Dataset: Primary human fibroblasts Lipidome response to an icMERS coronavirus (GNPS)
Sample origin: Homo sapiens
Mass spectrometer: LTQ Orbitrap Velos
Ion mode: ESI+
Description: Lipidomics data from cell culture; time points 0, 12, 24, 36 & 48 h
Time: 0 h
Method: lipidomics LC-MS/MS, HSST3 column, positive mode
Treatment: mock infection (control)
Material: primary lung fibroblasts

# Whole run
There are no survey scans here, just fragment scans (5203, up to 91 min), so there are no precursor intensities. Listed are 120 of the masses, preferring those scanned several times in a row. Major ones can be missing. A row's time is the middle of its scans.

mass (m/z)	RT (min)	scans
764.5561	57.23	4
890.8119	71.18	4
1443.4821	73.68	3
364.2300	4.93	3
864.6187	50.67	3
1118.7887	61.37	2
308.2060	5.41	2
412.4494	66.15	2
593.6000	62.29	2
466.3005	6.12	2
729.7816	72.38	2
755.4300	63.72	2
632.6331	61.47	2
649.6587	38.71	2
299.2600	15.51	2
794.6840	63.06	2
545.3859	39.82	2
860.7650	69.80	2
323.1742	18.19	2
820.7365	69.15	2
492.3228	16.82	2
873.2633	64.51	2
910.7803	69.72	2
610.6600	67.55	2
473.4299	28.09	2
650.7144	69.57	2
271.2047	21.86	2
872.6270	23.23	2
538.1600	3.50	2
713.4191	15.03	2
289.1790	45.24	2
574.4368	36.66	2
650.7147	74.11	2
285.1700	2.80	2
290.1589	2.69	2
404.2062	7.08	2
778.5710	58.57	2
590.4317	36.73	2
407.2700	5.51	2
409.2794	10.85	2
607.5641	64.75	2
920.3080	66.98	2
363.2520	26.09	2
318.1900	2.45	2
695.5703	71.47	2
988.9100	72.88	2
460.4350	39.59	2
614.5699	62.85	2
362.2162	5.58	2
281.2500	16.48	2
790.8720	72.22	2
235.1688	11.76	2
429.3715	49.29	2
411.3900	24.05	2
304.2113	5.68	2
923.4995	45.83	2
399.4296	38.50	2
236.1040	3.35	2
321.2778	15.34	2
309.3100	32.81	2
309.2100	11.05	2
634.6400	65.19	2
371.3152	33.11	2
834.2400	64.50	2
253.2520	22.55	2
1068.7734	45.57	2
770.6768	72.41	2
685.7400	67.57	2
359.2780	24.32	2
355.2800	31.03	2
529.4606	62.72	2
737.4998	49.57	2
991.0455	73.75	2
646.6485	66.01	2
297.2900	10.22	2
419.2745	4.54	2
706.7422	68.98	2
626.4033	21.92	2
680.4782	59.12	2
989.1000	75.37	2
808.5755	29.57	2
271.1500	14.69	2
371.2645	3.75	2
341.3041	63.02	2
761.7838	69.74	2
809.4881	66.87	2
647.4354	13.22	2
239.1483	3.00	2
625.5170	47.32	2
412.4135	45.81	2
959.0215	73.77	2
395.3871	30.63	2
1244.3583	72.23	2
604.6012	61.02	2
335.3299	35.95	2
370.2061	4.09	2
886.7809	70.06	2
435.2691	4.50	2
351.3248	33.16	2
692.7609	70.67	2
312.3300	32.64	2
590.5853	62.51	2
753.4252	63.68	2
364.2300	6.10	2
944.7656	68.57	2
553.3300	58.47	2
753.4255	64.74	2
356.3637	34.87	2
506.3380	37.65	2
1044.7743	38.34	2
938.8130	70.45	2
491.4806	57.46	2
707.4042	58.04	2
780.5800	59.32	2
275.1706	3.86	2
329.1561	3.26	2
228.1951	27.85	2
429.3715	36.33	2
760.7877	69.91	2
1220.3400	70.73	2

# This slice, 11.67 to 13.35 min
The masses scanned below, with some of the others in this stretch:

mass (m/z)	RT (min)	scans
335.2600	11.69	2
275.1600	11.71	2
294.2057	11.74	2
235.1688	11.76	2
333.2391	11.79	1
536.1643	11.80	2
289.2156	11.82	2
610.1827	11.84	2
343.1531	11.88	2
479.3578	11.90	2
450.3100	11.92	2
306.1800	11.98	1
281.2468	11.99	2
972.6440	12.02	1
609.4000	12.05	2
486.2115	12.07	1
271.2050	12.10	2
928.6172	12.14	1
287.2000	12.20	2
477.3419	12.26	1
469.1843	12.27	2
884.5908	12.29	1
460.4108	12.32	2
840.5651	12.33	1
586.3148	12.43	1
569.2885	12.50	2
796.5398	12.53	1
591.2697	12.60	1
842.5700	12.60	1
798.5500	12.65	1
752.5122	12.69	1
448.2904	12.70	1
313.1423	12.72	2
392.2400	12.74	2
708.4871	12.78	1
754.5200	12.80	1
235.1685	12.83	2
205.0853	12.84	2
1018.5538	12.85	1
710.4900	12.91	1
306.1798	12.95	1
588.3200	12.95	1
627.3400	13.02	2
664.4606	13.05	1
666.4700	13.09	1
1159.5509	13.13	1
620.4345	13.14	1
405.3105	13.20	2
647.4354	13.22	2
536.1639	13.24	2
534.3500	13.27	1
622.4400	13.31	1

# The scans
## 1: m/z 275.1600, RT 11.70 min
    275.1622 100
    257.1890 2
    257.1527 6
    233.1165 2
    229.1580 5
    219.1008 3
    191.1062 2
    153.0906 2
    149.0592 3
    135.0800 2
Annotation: No confident formula. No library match.

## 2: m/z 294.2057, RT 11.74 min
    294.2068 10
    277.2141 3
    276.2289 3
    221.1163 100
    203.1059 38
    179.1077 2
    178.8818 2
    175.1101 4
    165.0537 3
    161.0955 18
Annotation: Ion formula C17H28NO3+; adduct and structure open.
Peaks:
- 294.2068 C17H28NO3+ (precursor)
- 221.1163 C13H17O3+ (loss of C4H11N)
- 161.0955 C11H13O+

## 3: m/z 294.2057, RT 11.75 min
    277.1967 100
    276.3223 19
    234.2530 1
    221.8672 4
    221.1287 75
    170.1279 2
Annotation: Tentative composition C17H28NO3+. A better scan would help confirm this. Some main peaks are unassigned, so the spectrum may be mixed.

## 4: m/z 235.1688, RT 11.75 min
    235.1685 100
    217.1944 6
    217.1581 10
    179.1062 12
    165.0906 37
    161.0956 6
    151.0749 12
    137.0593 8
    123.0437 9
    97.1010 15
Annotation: C15H23O2+; most likely C15H22O2 as [M+H]+. No structure assigned.
Peaks:
- 235.1685 C15H23O2+ (precursor)
- 217.1581 C15H21O+ (loss of H2O)
- 179.1062 C11H15O2+ (loss of C4H8)
- 165.0906 C10H13O2+ (loss of C5H10)
- 161.0956 C11H13O+ (loss of C4H10O)
- 151.0749 C9H11O2+ (loss of C6H12)
- 137.0593 C8H9O2+ (loss of C7H14)
- 123.0437 C7H7O2+
- 97.1010 C7H13+

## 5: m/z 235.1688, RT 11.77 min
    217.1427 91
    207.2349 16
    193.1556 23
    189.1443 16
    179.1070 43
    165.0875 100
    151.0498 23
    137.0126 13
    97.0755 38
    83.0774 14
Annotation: Tentative composition C15H23O2+. Some main peaks are unassigned, so the spectrum may be mixed.

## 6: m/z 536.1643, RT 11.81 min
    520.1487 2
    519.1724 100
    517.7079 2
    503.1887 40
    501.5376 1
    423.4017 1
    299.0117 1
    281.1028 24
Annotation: Reads as siloxane background ion. A better scan would help confirm this.

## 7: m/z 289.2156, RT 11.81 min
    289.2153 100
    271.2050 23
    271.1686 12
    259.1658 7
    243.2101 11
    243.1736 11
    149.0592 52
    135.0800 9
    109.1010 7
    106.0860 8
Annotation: Ion formula C19H29O2+; adduct and structure open.
Peaks:
- 289.2153 C19H29O2+ (precursor)
- 271.2050 C19H27O+ (loss of H2O)
- 243.2101 C18H27+ (loss of CH2O2)
- 243.1736 C17H23O+ (loss of C2H6O)
- 149.0592 C9H9O2+
- 135.0800 C9H11O+
- 109.1010 C8H13+

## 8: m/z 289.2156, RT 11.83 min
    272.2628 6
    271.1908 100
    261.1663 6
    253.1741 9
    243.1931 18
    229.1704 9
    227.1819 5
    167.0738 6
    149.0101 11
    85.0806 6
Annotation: Ion formula C19H29O2+; adduct and structure open. A better scan would help confirm this. Some main peaks are unassigned, so the spectrum may be mixed.

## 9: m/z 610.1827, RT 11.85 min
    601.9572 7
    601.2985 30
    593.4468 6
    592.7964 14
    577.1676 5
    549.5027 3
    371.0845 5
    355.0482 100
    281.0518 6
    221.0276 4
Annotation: Reads as siloxane background ion. A better scan would help confirm this.

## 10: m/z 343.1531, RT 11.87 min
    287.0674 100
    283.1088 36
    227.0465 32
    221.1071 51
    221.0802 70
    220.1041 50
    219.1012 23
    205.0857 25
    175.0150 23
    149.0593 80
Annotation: Likely calcium adduct ion: CaC14H27N2O5+.

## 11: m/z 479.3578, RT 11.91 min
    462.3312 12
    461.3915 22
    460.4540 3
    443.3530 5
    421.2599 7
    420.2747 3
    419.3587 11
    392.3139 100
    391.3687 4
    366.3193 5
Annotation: Tentative composition C26H47N4O4+.
Peaks:
- 462.3312 C26H44N3O4+ (loss of NH3)
- 392.3139 C24H42NO3+ (loss of C2H5N3O)

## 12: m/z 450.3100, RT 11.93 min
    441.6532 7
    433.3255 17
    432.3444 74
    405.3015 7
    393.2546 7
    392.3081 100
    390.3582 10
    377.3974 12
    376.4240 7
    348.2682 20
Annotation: Tentative composition C28H40N3O2+.

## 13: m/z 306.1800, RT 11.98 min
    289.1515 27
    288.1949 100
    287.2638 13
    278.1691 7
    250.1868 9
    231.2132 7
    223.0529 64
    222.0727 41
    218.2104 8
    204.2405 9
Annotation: Tentative composition C16H24N3O3+. Some main peaks are unassigned, so the spectrum may be mixed.

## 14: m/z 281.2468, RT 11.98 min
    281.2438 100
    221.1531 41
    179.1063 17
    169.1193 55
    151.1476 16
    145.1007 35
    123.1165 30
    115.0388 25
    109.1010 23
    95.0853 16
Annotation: Tentative composition C18H33O2+.

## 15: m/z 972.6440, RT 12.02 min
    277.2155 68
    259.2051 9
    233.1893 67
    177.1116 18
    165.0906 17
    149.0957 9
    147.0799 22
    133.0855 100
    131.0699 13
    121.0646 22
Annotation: C48H94NO18+; most likely C48H90O18 as [M+NH4]+. No structure assigned.
Peaks:
- 277.2155 C18H29O2+
- 259.2051 C18H27O+
- 233.1893 C16H25O+
- 177.1116 C8H17O4+
- 165.0906 C10H13O2+
- 149.0957 C10H13O+
- 147.0799 C10H11O+
- 133.0855 C6H13O3+
- 131.0699 C6H11O3+
- 121.0646 C8H9O+
Candidates for C48H90O18 [M+NH4]+, with the chance of each:
- CC(C)(C)CC(C)(C)c1ccc(OCCOCCOCCOCCOCCOCCOCCOCCOCCOCCOCCOCCOCCOCCOCCOCCOCCO)cc1: 0.20
- CCCCCCCCc1ccc(OCCOCCOCCOCCOCCOCCOCCOCCOCCOCCOCCOCCOCCOCCOCCOCCOCCO)cc1: 0.18
- none of these: 0.62

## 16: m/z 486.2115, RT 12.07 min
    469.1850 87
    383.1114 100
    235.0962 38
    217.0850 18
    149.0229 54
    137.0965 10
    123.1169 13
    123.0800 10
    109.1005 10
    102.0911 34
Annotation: Tentative composition C26H32NO8+.
Peaks:
- 469.1850 C26H29O8+ (loss of NH3)
- 383.1114 C21H19O7+
- 235.0962 C13H15O4+
- 217.0850 C13H13O3+
- 149.0229 C8H5O3+
- 137.0965 C9H13O+
- 123.1169 C9H15+
- 123.0800 C8H11O+
- 109.1005 C8H13+

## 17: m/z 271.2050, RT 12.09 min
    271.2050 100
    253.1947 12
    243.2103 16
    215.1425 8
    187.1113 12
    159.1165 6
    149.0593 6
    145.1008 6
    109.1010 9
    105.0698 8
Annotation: Ion formula C19H27O+; adduct and structure open.
Peaks:
- 271.2050 C19H27O+ (precursor)
- 253.1947 C19H25+ (loss of H2O)
- 243.2103 C18H27+ (loss of CO)
- 215.1425 C15H19O+ (loss of C4H8)
- 187.1113 C13H15O+ (loss of C6H12)
- 159.1165 C12H15+
- 145.1008 C11H13+
- 109.1010 C8H13+
- 105.0698 C8H9+

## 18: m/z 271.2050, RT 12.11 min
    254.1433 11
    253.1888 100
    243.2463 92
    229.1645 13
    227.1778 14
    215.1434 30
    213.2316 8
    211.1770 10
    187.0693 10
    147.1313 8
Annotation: Ion formula C19H27O+; adduct and structure open. A better scan would help confirm this. Some main peaks are unassigned, so the spectrum may be mixed.

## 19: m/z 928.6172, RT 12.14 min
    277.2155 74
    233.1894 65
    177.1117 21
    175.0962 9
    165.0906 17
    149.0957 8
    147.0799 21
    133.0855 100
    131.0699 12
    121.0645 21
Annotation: C46H90NO17+; most likely C46H86O17 as [M+NH4]+. No structure assigned.
Peaks:
- 277.2155 C18H29O2+
- 233.1894 C16H25O+
- 177.1117 C8H17O4+
- 175.0962 C8H15O4+
- 165.0906 C10H13O2+
- 149.0957 C10H13O+
- 147.0799 C10H11O+
- 133.0855 C6H13O3+
- 131.0699 C6H11O3+
- 121.0645 C8H9O+
Candidates for C46H86O17 [M+NH4]+, with the chance of each:
- CC(C)(C)CC(C)(C)c1ccc(OCCOCCOCCOCCOCCOCCOCCOCCOCCOCCOCCOCCOCCOCCOCCOCCO)cc1: 0.27
- CCCCCCCCc1ccc(OCCOCCOCCOCCOCCOCCOCCOCCOCCOCCOCCOCCOCCOCCOCCOCCO)cc1: 0.13
- none of these: 0.60

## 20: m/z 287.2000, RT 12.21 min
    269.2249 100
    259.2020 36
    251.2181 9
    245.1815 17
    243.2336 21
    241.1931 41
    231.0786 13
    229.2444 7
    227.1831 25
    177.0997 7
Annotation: Ion formula C19H27O2+; adduct and structure open. A better scan would help confirm this. Some main peaks are unassigned, so the spectrum may be mixed.

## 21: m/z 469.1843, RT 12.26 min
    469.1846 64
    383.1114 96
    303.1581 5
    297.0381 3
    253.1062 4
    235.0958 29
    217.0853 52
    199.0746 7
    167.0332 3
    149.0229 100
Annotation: Tentative composition C26H29O8+.
Peaks:
- 469.1846 C26H29O8+ (precursor)
- 383.1114 C21H19O7+ (loss of C5H10O)
- 303.1581 C18H23O4+
- 253.1062 C13H17O5+
- 235.0958 C13H15O4+
- 217.0853 C13H13O3+
- 199.0746 C13H11O2+
- 149.0229 C8H5O3+

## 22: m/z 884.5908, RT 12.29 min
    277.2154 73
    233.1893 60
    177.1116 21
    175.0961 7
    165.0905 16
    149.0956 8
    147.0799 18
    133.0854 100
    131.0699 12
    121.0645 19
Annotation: C44H86NO16+; most likely C44H82O16 as [M+NH4]+. No structure assigned.
Peaks:
- 277.2154 C18H29O2+
- 233.1893 C16H25O+
- 177.1116 C8H17O4+
- 175.0961 C8H15O4+
- 165.0905 C10H13O2+
- 149.0956 C10H13O+
- 147.0799 C10H11O+
- 133.0854 C6H13O3+
- 131.0699 C6H11O3+
- 121.0645 C8H9O+
Candidates for C44H82O16 [M+NH4]+, with the chance of each:
- CC(C)(C)CC(C)(C)c1ccc(OCCOCCOCCOCCOCCOCCOCCOCCOCCOCCOCCOCCOCCOCCOCCO)cc1: 0.31
- CCCCCCCCc1ccc(OCCOCCOCCOCCOCCOCCOCCOCCOCCOCCOCCOCCOCCOCCOCCO)cc1: 0.12
- none of these: 0.57

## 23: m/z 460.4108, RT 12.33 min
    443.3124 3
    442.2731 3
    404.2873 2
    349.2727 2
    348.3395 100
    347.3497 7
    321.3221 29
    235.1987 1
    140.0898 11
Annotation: Tentative formulas, best first: C30H54NO2+, score 0.11. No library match.

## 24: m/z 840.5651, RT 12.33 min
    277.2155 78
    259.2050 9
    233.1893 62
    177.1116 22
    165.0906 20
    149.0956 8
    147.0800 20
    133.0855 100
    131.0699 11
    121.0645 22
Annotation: Tentatively Triton X-100.14, CC(C)(C)CC(C)(C)c1ccc(OCCOCCOCCOCCOCCOCCOCCOCCOCCOCCOCCOCCOCCOCCO)cc1 or a related isomer (C42H78O15, [M+NH4]+).
Peaks:
- 277.2155 C18H29O2+
- 259.2050 C18H27O+
- 233.1893 C16H25O+
- 177.1116 C8H17O4+
- 165.0906 C10H13O2+
- 149.0956 C10H13O+
- 147.0800 C10H11O+
- 133.0855 C6H13O3+
- 131.0699 C6H11O3+
- 121.0645 C8H9O+
Candidates for C42H78O15 [M+NH4]+, with the chance of each:
- Triton X-100.14, CC(C)(C)CC(C)(C)c1ccc(OCCOCCOCCOCCOCCOCCOCCOCCOCCOCCOCCOCCOCCOCCO)cc1: 0.35
- CCCCCCCCc1ccc(OCCOCCOCCOCCOCCOCCOCCOCCOCCOCCOCCOCCOCCOCCO)cc1: 0.15
- none of these: 0.50

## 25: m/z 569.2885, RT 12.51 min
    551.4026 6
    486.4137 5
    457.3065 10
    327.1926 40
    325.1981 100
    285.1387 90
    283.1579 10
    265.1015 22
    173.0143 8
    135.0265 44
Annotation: Tentative composition C36H41O6+. A better scan would help confirm this.

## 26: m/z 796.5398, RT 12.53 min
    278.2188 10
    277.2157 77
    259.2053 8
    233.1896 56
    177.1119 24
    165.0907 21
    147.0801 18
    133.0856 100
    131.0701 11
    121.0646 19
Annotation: Tentatively Triton X-100.13, CC(C)(C)CC(C)(C)c1ccc(OCCOCCOCCOCCOCCOCCOCCOCCOCCOCCOCCOCCOCCO)cc1 or a related isomer (C40H74O14, [M+NH4]+).
Peaks:
- 277.2157 C18H29O2+
- 259.2053 C18H27O+
- 233.1896 C16H25O+
- 177.1119 C8H17O4+
- 165.0907 C10H13O2+
- 147.0801 C10H11O+
- 133.0856 C6H13O3+
- 131.0701 C6H11O3+
- 121.0646 C8H9O+
Candidates for C40H74O14 [M+NH4]+, with the chance of each:
- Triton X-100.13, CC(C)(C)CC(C)(C)c1ccc(OCCOCCOCCOCCOCCOCCOCCOCCOCCOCCOCCOCCOCCO)cc1: 0.36
- CCCCCCCCc1ccc(OCCOCCOCCOCCOCCOCCOCCOCCOCCOCCOCCOCCOCCO)cc1: 0.13
- none of these: 0.51

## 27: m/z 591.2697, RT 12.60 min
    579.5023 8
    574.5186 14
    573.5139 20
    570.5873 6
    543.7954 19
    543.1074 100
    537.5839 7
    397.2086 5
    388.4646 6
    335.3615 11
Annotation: Ion formula C36H40NaO6+; adduct and structure open. This ion alone may not settle the call.

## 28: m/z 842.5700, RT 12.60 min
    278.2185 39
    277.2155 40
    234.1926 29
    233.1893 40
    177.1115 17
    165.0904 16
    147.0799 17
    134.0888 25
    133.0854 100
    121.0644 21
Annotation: Tentative composition C42H82NO15+. What was isolated is the M+2 isotope of that ion.

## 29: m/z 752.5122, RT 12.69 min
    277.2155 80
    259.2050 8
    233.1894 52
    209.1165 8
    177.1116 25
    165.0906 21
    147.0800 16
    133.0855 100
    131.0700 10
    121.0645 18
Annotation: Tentatively CC(C)(C)CC(C)(C)c1ccc(OCCOCCOCCOCCOCCOCCOCCOCCOCCOCCOCCOCCO)cc1 or a related isomer (C38H70O13, [M+NH4]+).
Peaks:
- 277.2155 C18H29O2+
- 259.2050 C18H27O+
- 233.1894 C16H25O+
- 209.1165 C12H17O3+
- 177.1116 C8H17O4+
- 165.0906 C10H13O2+
- 147.0800 C10H11O+
- 133.0855 C6H13O3+
- 131.0700 C6H11O3+
- 121.0645 C8H9O+
Candidates for C38H70O13 [M+NH4]+, with the chance of each:
- CC(C)(C)CC(C)(C)c1ccc(OCCOCCOCCOCCOCCOCCOCCOCCOCCOCCOCCOCCO)cc1: 0.32
- CCCCCCCCc1ccc(OCCOCCOCCOCCOCCOCCOCCOCCOCCOCCOCCOCCO)cc1: 0.17
- none of these: 0.51

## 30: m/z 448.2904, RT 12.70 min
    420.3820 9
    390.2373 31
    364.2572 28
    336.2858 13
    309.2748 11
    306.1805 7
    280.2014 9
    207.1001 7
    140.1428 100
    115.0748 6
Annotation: Low-mass fragments fit 140.1428 C9H18N+. No confident formula. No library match.

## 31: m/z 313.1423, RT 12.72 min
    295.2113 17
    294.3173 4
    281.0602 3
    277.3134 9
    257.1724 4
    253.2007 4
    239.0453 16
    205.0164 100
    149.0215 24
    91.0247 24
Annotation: Ion formula C19H21O4+; adduct and structure open. A better scan would help confirm this. Some main peaks are unassigned, so the spectrum may be mixed.

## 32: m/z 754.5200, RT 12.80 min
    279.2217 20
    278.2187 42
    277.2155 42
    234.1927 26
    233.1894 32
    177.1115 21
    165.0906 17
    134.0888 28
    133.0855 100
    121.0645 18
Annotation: Tentative composition C38H74NO13+. What was isolated is the M+2 isotope of that ion.

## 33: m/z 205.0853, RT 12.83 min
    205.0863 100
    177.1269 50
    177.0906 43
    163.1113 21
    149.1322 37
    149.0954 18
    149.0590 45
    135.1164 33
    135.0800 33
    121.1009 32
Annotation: Tentative composition C12H13O3+.
Peaks:
- 205.0863 C12H13O3+ (precursor)
- 177.0906 C11H13O2+ (loss of CO)
- 149.0954 C10H13O+ (loss of C2O2)
- 149.0590 C9H9O2+ (loss of C3H4O)
- 135.0800 C9H11O+ (loss of C3H2O2)
- 121.1009 C9H13+ (loss of C3O3)
Candidates for C12H14O4 [M+H-H2O]+, with the chance of each:
- 4-(4-ethoxyphenyl)-4-oxobutanoic acid, CCOc1ccc(C(=O)CCC(=O)O)cc1: 0.17
- none of these: 0.83

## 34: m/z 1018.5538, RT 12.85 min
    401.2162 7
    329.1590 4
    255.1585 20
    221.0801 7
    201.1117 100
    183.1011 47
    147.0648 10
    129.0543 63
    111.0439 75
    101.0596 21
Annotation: C50H84NO20+; most likely C50H80O20 as [M+NH4]+. No structure assigned.
Peaks:
- 401.2162 C20H33O8+
- 255.1585 C14H23O4+
- 221.0801 C12H13O4+
- 201.1117 C10H17O4+
- 183.1011 C10H15O3+
- 147.0648 C6H11O4+
- 129.0543 C6H9O3+
- 111.0439 C6H7O2+
- 101.0596 C5H9O2+
Candidates for C50H80O20 [M+NH4]+, with the chance of each:
- O=C1CCCCC(=O)OCCCCOC(=O)CCCCC(=O)OCCCCOC(=O)CCCCC(=O)OCCCCOC(=O)CCCCC(=O)OCCCCOC(=O)CCCCC(=O)OCCCCO1: 0.20
- none of these: 0.80

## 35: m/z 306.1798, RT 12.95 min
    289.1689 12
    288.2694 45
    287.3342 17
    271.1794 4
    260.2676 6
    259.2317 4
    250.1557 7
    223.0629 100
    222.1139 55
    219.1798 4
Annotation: Tentative composition C16H24N3O3+. A better scan would help confirm this. Some main peaks are unassigned, so the spectrum may be mixed.

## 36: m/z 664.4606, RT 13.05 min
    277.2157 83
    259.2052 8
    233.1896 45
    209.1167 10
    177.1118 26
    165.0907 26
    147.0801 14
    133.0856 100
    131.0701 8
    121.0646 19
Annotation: Tentatively Oxtoxynol-10, CC(C)(C)CC(C)(C)c1ccc(OCCOCCOCCOCCOCCOCCOCCOCCOCCOCCO)cc1 or a related isomer (C34H62O11, [M+NH4]+). Likely class: Benzene and substituted derivatives.
Peaks:
- 277.2157 C18H29O2+
- 259.2052 C18H27O+
- 233.1896 C16H25O+
- 209.1167 C12H17O3+
- 177.1118 C8H17O4+
- 165.0907 C10H13O2+
- 147.0801 C10H11O+
- 133.0856 C6H13O3+
- 131.0701 C6H11O3+
- 121.0646 C8H9O+
Candidates for C34H62O11 [M+NH4]+, with the chance of each:
- Oxtoxynol-10, CC(C)(C)CC(C)(C)c1ccc(OCCOCCOCCOCCOCCOCCOCCOCCOCCOCCO)cc1: 0.32
- CCCCCCCCc1ccc(OCCOCCOCCOCCOCCOCCOCCOCCOCCOCCO)cc1: 0.09
- CCCCCC(C)(C)c1ccc(OCCOCCOCCOCCOCCOCCOCCOCCOCCOCCO)cc1: 0.03
- none of these: 0.56

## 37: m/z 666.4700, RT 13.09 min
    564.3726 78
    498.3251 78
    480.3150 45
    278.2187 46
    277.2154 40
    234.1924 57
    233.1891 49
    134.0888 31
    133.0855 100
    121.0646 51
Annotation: Low-mass fragments fit 121.0646 C8H9O+. No confident formula. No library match.

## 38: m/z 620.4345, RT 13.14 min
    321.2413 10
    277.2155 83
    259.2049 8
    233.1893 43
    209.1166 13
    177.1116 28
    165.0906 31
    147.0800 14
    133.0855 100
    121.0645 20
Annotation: Tentatively CCCCCCCCc1ccc(OCCOCCOCCOCCOCCOCCOCCOCCOCCO)cc1 or a related isomer (C32H58O10, [M+NH4]+). Likely class: Benzene and substituted derivatives.
Peaks:
- 321.2413 C20H33O3+
- 277.2155 C18H29O2+
- 259.2049 C18H27O+
- 233.1893 C16H25O+
- 209.1166 C12H17O3+
- 177.1116 C8H17O4+
- 165.0906 C10H13O2+
- 147.0800 C10H11O+
- 133.0855 C6H13O3+
- 121.0645 C8H9O+

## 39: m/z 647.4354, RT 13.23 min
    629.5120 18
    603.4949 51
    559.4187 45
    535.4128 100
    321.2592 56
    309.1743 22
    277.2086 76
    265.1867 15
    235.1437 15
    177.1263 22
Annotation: Ion formula C34H63O11+; adduct and structure open. A better scan would help confirm this. Some main peaks are unassigned, so the spectrum may be mixed.

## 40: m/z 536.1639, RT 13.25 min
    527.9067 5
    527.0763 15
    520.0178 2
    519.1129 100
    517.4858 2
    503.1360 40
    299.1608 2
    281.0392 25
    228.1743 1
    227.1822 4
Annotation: Reads as siloxane background ion. A better scan would help confirm this.

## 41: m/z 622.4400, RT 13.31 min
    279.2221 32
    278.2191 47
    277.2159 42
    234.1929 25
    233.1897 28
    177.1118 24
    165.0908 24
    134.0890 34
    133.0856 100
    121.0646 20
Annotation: C32H62NO10+; most likely C32H58O10 as [M+NH4]+. No structure assigned. What was isolated is the M+2 isotope of that ion.

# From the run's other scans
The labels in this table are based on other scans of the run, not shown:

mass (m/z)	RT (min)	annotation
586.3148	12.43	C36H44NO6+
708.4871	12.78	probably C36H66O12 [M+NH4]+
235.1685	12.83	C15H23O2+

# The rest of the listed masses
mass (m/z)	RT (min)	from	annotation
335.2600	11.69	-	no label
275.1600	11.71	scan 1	no label
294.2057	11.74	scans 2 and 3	C17H28NO3+
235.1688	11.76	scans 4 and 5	probably C15H22O2 [M+H]+
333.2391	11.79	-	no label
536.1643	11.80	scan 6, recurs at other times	probably a siloxane background ion (perhaps background, or a peak's tail)
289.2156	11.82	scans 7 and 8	C19H29O2+
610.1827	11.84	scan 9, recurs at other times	probably a siloxane background ion (perhaps background, or a peak's tail)
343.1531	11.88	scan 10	probably a calcium adduct ion
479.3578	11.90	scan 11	tentatively C26H47N4O4+
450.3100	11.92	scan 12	tentatively C28H40N3O2+
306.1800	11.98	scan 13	tentatively C16H24N3O3+ (the spectrum may be mixed)
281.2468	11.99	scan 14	tentatively C18H33O2+
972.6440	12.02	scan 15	probably C48H90O18 [M+NH4]+
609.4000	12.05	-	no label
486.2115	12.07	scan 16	tentatively C26H32NO8+
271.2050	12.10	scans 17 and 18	C19H27O+
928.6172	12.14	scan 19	probably C46H86O17 [M+NH4]+
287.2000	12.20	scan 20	probably C19H27O2+ (the spectrum may be mixed)
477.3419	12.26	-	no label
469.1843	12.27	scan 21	tentatively C26H29O8+
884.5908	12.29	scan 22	probably C44H82O16 [M+NH4]+
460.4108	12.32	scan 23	no label
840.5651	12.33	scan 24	tentatively Triton X-100.14 or an isomer, C42H78O15 [M+NH4]+, usually a lab contaminant
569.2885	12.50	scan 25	tentatively C36H41O6+
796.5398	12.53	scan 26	tentatively Triton X-100.13 or an isomer, C40H74O14 [M+NH4]+, usually a lab contaminant
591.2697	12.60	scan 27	probably C36H40NaO6+
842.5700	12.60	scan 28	perhaps an isotope peak of C42H82NO15+
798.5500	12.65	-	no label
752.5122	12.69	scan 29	tentatively CC(C)(C)CC(C)(C)c1ccc(OCCOCCOCCOCCOCCOCCOCCOCCOCCOCCOCCOCCO)cc1 or an isomer, C38H70O13 [M+NH4]+, usually a lab contaminant
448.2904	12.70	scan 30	no label
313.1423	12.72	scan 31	probably C19H21O4+ (the spectrum may be mixed)
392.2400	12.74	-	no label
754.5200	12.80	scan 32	perhaps an isotope peak of C38H74NO13+
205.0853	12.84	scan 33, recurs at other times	tentatively C12H13O3+ (perhaps background, or a peak's tail)
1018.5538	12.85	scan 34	probably C50H80O20 [M+NH4]+
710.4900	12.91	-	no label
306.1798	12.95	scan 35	tentatively C16H24N3O3+ (the spectrum may be mixed)
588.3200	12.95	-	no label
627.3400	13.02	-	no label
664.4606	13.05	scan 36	tentatively Oxtoxynol-10 or an isomer, C34H62O11 [M+NH4]+, usually a lab contaminant
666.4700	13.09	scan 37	no label
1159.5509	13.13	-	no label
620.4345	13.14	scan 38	tentatively CCCCCCCCc1ccc(OCCOCCOCCOCCOCCOCCOCCOCCOCCO)cc1 or an isomer, C32H58O10 [M+NH4]+, usually a lab contaminant
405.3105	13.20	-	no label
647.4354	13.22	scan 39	probably C34H63O11+ (the spectrum may be mixed), in a PEG-type series, so probably a contaminant
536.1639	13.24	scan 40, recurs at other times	probably a siloxane background ion (perhaps background, or a peak's tail)
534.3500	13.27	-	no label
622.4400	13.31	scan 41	perhaps an isotope peak of C32H62NO10+